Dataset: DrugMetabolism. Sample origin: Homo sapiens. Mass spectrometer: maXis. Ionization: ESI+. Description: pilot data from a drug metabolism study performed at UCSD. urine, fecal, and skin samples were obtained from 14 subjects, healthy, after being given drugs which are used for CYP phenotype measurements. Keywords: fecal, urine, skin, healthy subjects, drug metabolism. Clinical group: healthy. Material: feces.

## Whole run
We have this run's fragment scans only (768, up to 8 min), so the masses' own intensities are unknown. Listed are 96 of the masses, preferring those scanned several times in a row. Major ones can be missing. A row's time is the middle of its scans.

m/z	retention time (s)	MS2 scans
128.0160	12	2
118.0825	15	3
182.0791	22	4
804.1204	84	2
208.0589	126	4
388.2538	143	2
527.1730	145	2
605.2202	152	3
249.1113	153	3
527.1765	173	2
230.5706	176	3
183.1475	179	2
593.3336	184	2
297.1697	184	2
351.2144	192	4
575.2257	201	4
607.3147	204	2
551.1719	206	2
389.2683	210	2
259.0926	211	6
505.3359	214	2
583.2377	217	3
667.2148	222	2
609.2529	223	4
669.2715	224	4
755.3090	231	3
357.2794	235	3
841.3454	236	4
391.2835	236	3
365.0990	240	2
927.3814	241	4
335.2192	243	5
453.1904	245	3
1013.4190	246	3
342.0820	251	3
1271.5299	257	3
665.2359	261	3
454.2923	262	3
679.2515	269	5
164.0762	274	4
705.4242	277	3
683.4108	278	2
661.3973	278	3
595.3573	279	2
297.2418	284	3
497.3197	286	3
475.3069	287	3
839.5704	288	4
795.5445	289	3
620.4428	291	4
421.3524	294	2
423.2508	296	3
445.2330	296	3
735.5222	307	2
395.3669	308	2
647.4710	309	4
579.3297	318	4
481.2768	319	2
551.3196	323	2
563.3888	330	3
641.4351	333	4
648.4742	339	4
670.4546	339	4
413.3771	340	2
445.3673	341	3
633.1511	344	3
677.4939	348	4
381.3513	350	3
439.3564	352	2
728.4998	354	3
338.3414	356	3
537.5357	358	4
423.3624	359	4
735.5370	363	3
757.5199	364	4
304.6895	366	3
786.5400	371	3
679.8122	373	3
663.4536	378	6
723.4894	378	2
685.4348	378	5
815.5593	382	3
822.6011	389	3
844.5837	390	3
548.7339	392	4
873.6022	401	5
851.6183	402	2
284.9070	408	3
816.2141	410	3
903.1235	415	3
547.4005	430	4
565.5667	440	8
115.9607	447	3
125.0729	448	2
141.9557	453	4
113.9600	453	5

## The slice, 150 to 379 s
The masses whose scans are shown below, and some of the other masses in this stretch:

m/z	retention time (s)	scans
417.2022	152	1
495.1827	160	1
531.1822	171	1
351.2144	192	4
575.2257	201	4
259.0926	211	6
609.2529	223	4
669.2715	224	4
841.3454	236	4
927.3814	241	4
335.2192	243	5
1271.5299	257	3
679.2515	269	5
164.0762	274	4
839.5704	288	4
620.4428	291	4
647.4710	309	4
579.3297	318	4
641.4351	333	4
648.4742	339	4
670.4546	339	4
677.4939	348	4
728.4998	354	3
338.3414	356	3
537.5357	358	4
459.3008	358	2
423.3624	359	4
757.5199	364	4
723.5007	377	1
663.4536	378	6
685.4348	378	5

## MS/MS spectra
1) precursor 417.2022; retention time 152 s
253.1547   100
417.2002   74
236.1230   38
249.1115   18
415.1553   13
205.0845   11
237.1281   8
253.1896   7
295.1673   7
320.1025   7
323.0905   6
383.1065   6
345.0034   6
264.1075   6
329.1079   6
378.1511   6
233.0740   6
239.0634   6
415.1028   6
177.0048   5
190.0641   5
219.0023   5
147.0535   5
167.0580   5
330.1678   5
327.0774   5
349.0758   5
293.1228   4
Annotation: Candidate ion formulas, none certain: C22H29N2O6+ 0.25.

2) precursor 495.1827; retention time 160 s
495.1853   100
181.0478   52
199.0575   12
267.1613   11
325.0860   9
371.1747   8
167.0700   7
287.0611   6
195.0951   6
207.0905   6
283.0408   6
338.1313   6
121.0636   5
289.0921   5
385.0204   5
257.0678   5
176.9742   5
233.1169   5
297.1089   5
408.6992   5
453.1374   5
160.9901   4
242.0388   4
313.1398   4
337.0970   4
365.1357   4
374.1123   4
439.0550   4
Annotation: Candidate ion formulas, none certain: C19H31N2O13+ 0.10.

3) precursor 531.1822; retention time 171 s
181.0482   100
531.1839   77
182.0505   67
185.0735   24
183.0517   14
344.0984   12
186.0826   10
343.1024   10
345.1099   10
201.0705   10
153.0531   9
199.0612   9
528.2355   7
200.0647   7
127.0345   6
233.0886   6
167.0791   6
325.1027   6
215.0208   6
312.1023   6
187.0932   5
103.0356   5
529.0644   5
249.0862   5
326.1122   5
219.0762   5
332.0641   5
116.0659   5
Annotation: Ion formula C25H32NaO11+; adduct and structure open. Another ion of the same compound would help confirm this.

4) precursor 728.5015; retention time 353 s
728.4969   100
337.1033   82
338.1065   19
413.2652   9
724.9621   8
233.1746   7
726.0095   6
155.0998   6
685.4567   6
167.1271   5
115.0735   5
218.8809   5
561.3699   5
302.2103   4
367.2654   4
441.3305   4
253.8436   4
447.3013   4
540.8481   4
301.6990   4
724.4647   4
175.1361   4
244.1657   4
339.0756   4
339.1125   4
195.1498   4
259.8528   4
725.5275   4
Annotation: Candidate ion formulas, none certain: C50H66NO3+ 0.14.

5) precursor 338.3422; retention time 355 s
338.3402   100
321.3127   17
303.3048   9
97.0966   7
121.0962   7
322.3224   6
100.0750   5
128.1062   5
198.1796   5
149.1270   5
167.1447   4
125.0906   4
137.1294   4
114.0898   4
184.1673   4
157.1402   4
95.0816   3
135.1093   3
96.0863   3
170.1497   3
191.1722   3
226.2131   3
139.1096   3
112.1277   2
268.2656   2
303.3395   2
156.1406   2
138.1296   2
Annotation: Likely formula C22H43NO ([M+H]+, ion C22H44NO+).

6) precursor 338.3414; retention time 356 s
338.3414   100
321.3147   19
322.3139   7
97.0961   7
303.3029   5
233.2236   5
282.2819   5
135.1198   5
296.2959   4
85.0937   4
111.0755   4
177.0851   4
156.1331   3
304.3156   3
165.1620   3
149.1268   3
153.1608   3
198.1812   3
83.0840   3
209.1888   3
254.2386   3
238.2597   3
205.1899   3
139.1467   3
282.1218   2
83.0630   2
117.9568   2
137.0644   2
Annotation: Ion formula C22H44NO+; adduct and structure open.

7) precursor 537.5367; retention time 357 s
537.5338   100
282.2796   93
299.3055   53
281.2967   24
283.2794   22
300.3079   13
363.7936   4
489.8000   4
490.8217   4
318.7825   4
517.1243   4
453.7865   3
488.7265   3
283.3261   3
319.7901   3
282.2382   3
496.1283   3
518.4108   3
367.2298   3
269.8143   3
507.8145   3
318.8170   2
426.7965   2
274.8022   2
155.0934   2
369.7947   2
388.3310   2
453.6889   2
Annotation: [M+H]+ of C34H68N2O2; a weak lead is N-[2-(hexadecanoylamino)ethyl]hexadecanamide, CCCCCCCCCCCCCCCC(=O)NCCNC(=O)CCCCCCCCCCCCCCC or something close to it. (p = 0.61). Class: Fatty Acyls.
Fragment ions:
281.2967 C18H37N2+
282.2796 C18H36NO+
299.3055 C18H39N2O+
537.5338 precursor

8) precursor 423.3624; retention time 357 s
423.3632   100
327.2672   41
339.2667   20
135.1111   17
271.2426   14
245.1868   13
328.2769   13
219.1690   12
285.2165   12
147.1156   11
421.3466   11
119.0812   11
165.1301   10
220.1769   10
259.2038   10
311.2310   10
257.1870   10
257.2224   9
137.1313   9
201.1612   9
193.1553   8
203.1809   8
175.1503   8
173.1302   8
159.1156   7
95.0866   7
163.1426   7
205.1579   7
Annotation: Ion formula probably C30H47O+.

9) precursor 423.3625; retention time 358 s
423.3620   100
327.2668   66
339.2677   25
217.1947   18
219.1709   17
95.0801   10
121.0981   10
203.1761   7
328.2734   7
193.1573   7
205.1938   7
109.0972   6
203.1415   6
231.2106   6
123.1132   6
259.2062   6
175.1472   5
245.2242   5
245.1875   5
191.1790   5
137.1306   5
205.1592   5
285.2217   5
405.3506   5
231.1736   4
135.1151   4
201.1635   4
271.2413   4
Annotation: Likely formula C30H46O ([M+H]+, ion C30H47O+). (p = 0.84).
Fragment ions:
135.1151 C10H15+
137.1306 C10H17+
175.1472 C13H19+
191.1790 C14H23+
193.1573 C13H21O+
201.1635 C15H21+
203.1415 C14H19O+
205.1592 C14H21O+
205.1938 C15H25+
217.1947 C16H25+
231.1736 C16H23O+
231.2106 C17H27+
245.1875 C17H25O+
245.2242 C18H29+
259.2062 C18H27O+
271.2413 C20H31+
285.2217 C20H29O+
327.2668 C23H35O+ (C7H12 lost)
339.2677 C24H35O+ (C6H12 lost)
405.3506 C30H45+ (H2O lost)
423.3620 precursor

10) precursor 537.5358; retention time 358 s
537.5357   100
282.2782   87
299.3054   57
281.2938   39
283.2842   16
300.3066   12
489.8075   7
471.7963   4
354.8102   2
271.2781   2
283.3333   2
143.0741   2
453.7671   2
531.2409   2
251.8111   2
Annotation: [M+H]+ of C34H68N2O2; a weak lead is N-[2-(hexadecanoylamino)ethyl]hexadecanamide, CCCCCCCCCCCCCCCC(=O)NCCNC(=O)CCCCCCCCCCCCCCC or something close to it. (p = 0.65). Class: Fatty Acyls.
Fragment ions:
281.2938 C18H37N2+
282.2782 C18H36NO+
299.3054 C18H39N2O+
537.5357 precursor

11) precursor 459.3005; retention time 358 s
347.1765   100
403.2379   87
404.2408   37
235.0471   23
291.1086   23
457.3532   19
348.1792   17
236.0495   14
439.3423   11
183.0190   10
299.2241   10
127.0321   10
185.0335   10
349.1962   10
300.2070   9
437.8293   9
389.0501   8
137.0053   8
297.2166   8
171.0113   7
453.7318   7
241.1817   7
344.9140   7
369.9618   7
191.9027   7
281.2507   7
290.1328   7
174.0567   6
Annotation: Likely formula C28H43O3P ([M+H]+, ion C28H44O3P+). (p = 0.88). Class: Benzene and substituted derivatives. A better scan would help confirm this.
Fragment ions:
183.0190 C8H8O3P+
185.0335 C8H10O3P+
347.1765 C20H28O3P+
403.2379 C24H36O3P+ (C4H8 lost)
Chance of each structure for C28H43O3P [M+H]+:
bis(2,4-ditert-butylphenyl) hydrogen phosphite, CC(C)(C)c1ccc(OP(O)Oc2ccc(C(C)(C)C)cc2C(C)(C)C)c(C(C)(C)C)c1 0.48
bis(2,6-ditert-butylphenyl) hydrogen phosphite, CC(C)(C)c1cccc(C(C)(C)C)c1OP(O)Oc1c(C(C)(C)C)cccc1C(C)(C)C 0.03
something else 0.49

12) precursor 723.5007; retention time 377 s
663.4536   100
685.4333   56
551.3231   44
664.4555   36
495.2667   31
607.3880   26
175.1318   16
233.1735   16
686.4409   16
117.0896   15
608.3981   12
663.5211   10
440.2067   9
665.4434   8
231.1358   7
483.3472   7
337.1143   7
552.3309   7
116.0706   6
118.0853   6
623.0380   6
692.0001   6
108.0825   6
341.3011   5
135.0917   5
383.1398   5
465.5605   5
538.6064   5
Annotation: Small ions: 118.0853 C5H12NO2+, 116.0706 C5H10NO2+.

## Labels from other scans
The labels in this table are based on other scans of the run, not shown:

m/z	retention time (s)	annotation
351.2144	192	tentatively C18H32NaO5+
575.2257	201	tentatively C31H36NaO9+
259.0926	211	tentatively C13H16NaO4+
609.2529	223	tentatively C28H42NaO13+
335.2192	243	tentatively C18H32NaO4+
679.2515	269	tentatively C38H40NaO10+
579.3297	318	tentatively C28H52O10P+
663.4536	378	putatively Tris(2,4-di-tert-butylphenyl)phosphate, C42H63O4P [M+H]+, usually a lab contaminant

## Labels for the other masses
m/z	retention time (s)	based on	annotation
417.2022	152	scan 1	unassigned
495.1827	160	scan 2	unassigned
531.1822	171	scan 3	probably C25H32NaO11+
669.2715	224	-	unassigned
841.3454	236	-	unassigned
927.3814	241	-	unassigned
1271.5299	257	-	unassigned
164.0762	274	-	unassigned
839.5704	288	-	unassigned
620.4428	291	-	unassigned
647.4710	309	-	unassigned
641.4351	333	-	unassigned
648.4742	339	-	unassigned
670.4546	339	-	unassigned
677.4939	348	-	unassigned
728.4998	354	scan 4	unassigned
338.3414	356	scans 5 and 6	probably C22H43NO [M+H]+
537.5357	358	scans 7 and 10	tentatively N-[2-(hexadecanoylamino)ethyl]hexadecanamide or an isomer, C34H68N2O2 [M+H]+, usually a lab contaminant
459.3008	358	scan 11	probably C28H43O3P [M+H]+
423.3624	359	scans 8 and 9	probably C30H46O [M+H]+
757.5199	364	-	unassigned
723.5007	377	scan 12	unassigned
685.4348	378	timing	probably [M+Na]+ of the molecule that gives 663.4536 (putatively Tris(2,4-di-tert-butylphenyl)phosphate), usually a lab contaminant

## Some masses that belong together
- At 378 s, 2 masses probably come from one molecule, putatively Tris(2,4-di-tert-butylphenyl)phosphate (C42H63O4P), usually a lab contaminant: 663.4536 [M+H]+ and 685.4348 [M+Na]+.